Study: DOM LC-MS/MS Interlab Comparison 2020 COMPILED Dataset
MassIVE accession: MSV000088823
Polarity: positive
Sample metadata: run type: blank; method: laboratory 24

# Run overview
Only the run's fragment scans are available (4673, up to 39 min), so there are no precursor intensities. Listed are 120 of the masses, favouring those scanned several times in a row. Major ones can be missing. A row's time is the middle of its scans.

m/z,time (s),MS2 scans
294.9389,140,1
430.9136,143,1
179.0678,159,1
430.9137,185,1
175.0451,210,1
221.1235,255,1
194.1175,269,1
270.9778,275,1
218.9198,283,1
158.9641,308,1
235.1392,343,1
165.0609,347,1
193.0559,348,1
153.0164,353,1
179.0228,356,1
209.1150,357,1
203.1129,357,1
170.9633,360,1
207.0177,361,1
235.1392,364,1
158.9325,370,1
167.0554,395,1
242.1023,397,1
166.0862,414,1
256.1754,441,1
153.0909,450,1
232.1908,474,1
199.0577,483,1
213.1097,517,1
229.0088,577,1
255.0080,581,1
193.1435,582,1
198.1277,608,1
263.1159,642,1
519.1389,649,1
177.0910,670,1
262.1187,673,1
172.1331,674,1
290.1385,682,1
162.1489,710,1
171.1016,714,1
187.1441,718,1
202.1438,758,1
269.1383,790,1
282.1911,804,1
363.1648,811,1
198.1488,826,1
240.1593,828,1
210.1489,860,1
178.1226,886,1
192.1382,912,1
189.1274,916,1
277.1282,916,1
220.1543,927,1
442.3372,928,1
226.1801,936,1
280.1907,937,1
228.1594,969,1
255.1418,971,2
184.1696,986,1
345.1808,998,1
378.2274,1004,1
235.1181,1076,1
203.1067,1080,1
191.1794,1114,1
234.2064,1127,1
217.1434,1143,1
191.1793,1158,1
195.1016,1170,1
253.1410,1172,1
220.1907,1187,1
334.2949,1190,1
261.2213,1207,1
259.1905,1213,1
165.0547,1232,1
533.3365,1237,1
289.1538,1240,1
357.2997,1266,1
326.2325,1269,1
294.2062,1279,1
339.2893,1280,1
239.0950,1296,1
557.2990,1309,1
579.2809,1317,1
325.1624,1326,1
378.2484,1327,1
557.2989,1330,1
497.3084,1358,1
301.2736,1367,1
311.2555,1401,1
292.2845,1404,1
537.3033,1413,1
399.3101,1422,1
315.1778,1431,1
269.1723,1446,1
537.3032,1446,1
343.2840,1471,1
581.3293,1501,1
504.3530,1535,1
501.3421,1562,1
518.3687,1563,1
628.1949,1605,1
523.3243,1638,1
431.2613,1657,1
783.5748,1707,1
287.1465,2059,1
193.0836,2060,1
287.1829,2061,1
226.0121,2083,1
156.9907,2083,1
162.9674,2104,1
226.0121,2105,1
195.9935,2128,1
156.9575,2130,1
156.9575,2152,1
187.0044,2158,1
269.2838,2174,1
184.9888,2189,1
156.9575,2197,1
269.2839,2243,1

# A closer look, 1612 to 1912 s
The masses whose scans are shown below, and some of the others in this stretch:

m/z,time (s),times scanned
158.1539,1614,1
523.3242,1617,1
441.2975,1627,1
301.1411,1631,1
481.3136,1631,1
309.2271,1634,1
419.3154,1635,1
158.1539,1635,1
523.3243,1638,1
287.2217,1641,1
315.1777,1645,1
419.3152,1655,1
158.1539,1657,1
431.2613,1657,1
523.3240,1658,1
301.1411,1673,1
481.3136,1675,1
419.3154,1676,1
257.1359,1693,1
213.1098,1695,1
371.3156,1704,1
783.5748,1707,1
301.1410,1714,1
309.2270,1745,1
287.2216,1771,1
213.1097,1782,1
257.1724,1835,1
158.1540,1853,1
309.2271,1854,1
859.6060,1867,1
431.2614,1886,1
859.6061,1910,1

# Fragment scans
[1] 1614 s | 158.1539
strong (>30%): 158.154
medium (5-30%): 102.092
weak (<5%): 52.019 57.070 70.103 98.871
C9H20NO+; most likely C9H19NO as [M+H]+. No structure assigned.
Ranked candidates for C9H19NO [M+H]+:
- N,N-dibutylformamide, CCCCN(C=O)CCCC, p=40%
- N-tert-butyl-2,2-dimethylpropanamide, CC(C)(C)NC(=O)C(C)(C)C, p=3%
- none of these, p=57%
Fragment ions:
- 57.070 C4H9+
- 102.092 C5H12NO+ (C4H8 lost)
- 158.154 precursor

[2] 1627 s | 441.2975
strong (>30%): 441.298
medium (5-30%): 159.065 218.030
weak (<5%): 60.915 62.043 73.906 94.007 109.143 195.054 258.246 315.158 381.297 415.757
The ion is C26H42NaO4+. Another ion of the same compound would help confirm this.

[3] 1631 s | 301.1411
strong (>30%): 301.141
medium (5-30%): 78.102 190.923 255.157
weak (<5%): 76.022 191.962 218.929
The ion is C16H22NaO4+. Another ion of the same compound would help confirm this.

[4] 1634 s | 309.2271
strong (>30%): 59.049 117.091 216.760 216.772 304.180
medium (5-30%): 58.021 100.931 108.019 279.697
Ion formula probably C15H33O6+.

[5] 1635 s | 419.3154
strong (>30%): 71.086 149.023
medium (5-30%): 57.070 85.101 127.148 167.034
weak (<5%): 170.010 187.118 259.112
Formula only (level 4): ion C26H43O4+; adduct uncertain.
Fragment ions:
- 57.070 C4H9+
- 71.086 C5H11+
- 85.101 C6H13+
- 127.148 C9H19+
- 149.023 C8H5O3+
- 167.034 C8H7O4+

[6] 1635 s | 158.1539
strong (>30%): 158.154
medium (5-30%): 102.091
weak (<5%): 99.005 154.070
C9H20NO+; most likely C9H19NO as [M+H]+. No structure assigned.
Fragment ions:
- 102.091 C5H12NO+ (C4H8 lost)
- 158.154 precursor

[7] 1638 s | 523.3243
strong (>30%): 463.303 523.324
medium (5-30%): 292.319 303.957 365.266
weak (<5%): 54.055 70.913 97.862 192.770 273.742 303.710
Ion formula probably C27H48NaO8+.
Ranked candidates for C27H48O8 [M+Na]+:
- 2,3-diacetyloxypropyl 12-acetyloxyoctadecanoate, CCCCCCC(CCCCCCCCCCC(=O)OCC(COC(C)=O)OC(C)=O)OC(C)=O, p=20%
- none of these, p=80%
Fragment ions:
- 365.266 C20H38NaO4+
- 463.303 C25H44NaO6+ (C2H4O2 lost)
- 523.324 precursor

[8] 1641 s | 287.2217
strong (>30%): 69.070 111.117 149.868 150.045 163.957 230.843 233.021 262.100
Tentatively 2,2,4-Trimethyl-1,3-pentadienol diisobutyrate, CC(C)C(=O)OCC(C)(C)C(OC(=O)C(C)C)C(C)C (C16H30O4, [M+H]+).

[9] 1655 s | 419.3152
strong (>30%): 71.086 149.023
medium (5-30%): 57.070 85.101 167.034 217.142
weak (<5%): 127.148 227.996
Level 4: C26H43O4+.
Fragment ions:
- 57.070 C4H9+
- 71.086 C5H11+
- 85.101 C6H13+
- 149.023 C8H5O3+
- 167.034 C8H7O4+

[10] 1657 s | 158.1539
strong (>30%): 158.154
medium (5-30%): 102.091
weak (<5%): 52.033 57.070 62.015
C9H20NO+; most likely C9H19NO as [M+H]+. No structure assigned.
Ranked candidates for C9H19NO [M+H]+:
- N,N-dibutylformamide, CCCCN(C=O)CCCC, p=14%
- N-tert-butyl-2,2-dimethylpropanamide, CC(C)(C)NC(=O)C(C)(C)C, p=4%
- none of these, p=82%
Fragment ions:
- 57.070 C4H9+
- 102.091 C5H12NO+ (C4H8 lost)
- 158.154 precursor

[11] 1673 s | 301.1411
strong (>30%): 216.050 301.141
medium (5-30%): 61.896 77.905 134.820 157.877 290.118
The ion is C16H22NaO4+. Another ion of the same compound would help confirm this.

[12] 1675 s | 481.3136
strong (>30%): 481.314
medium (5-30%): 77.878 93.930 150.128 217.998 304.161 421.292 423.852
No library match. No formula scored well. Precursor loses C2H4O2 to 421.292. Fragments with one fitting formula: 150.128 C10H16N+.

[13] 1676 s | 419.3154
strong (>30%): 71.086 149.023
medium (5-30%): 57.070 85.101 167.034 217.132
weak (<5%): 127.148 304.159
The ion is best explained as C26H43O4+.
Fragment ions:
- 57.070 C4H9+
- 71.086 C5H11+
- 85.101 C6H13+
- 149.023 C8H5O3+
- 167.034 C8H7O4+

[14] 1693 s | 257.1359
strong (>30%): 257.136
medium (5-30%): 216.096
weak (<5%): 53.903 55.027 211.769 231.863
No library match. Ranked ion formulas (unconfirmed): C17H21S+, score 0.24.

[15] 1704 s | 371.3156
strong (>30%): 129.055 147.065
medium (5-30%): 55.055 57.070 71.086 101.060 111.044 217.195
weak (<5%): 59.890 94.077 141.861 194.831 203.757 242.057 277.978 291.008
C22H42O4, seen as [M+H]+. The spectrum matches Di(2-ethylhexyl) adipate, CCCCC(CC)COC(=O)CCCCC(=O)OCC(CC)CCCC (MSI level 2). Compound class: Lipids and lipid-like molecules / Fatty Acyls.
Fragment ions:
- 55.055 C4H7+
- 57.070 C4H9+ (*CCCC)
- 71.086 C5H11+
- 101.060 C5H9O2+
- 111.044 C6H7O2+
- 129.055 C6H9O3+
- 147.065 C6H11O4+

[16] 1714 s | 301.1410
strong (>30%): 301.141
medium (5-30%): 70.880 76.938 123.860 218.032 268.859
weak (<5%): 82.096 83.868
The ion is C16H22NaO4+. Another ion of the same compound would help confirm this.

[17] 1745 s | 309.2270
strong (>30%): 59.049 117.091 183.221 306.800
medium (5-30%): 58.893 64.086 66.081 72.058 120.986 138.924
[M+H]+ of C15H32O6, probably PPG (5), CC(O)COC(C)COC(C)COC(C)COC(C)CO.

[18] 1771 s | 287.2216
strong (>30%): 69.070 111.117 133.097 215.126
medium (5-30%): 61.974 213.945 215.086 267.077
Tentatively 2,2,4-Trimethyl-1,3-pentadienol diisobutyrate, CC(C)C(=O)OCC(C)(C)C(OC(=O)C(C)C)C(C)C (C16H30O4, [M+H]+).

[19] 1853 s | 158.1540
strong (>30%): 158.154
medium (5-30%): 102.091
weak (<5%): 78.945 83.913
C9H20NO+; most likely C9H19NO as [M+H]+. No structure assigned.
Fragment ions:
- 102.091 C5H12NO+ (C4H8 lost)
- 158.154 precursor

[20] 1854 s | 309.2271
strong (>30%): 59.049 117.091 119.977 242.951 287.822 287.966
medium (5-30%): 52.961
[M+H]+ of C15H32O6, probably PPG (5), CC(O)COC(C)COC(C)COC(C)COC(C)CO.

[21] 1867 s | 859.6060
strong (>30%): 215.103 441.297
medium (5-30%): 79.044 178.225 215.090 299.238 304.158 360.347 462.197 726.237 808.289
C52H84NaO8+; most likely C26H42O4 as [2M+Na]+. No structure assigned. Another ion of the same compound would help confirm this.
Fragment ions:
- 299.238 C21H31O+
- 441.297 C26H42NaO4+

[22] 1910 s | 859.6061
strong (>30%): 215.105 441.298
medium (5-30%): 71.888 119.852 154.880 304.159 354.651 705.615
Ion formula probably C52H84NaO8+. Another ion of the same compound would help confirm this.
Fragment ions:
- 215.105 C12H16NaO2+
- 441.298 C26H42NaO4+

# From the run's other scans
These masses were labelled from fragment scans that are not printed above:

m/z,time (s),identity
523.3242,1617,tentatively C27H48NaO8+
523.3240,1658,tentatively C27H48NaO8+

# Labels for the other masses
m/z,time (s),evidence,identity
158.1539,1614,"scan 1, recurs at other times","probably C9H19NO [M+H]+ (perhaps background, or a peak's tail)"
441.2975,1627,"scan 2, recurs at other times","probably C26H42NaO4+ (perhaps background, or a peak's tail)"
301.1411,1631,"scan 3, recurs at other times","probably C16H22NaO4+ (perhaps background, or a peak's tail)"
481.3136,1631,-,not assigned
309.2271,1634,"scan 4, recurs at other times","tentatively C15H33O6+ (perhaps background, or a peak's tail)"
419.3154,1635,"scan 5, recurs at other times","C26H43O4+ (perhaps background, or a peak's tail)"
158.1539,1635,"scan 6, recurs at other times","probably C9H19NO [M+H]+ (perhaps background, or a peak's tail)"
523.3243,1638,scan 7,tentatively C27H48NaO8+
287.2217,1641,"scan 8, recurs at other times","tentatively 2,2,4-Trimethyl-1,3-pentadienol diisobutyrate, C16H30O4 [M+H]+, usually a lab contaminant (perhaps background, or a peak's tail)"
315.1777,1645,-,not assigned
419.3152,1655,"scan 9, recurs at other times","C26H43O4+ (perhaps background, or a peak's tail)"
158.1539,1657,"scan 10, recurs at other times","probably C9H19NO [M+H]+ (perhaps background, or a peak's tail)"
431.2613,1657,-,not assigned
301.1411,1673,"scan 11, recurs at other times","probably C16H22NaO4+ (perhaps background, or a peak's tail)"
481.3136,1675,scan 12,not assigned
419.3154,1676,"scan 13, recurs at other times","C26H43O4+ (perhaps background, or a peak's tail)"
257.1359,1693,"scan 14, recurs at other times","not assigned (perhaps background, or a peak's tail)"
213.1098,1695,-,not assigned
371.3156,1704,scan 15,"putatively Di(2-ethylhexyl) adipate, C22H42O4 [M+H]+, usually a lab contaminant"
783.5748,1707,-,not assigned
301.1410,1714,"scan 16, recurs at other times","probably C16H22NaO4+ (perhaps background, or a peak's tail)"
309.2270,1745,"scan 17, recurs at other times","likely PPG (5), C15H32O6 [M+H]+, usually a lab contaminant (perhaps background, or a peak's tail)"
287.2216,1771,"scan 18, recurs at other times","tentatively 2,2,4-Trimethyl-1,3-pentadienol diisobutyrate, C16H30O4 [M+H]+, usually a lab contaminant (perhaps background, or a peak's tail)"
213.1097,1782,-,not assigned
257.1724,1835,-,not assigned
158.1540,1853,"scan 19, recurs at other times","probably C9H19NO [M+H]+ (perhaps background, or a peak's tail)"
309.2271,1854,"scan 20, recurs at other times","likely PPG (5), C15H32O6 [M+H]+, usually a lab contaminant (perhaps background, or a peak's tail)"
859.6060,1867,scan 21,probably C26H42O4 [2M+Na]+
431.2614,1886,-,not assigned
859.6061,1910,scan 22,tentatively C52H84NaO8+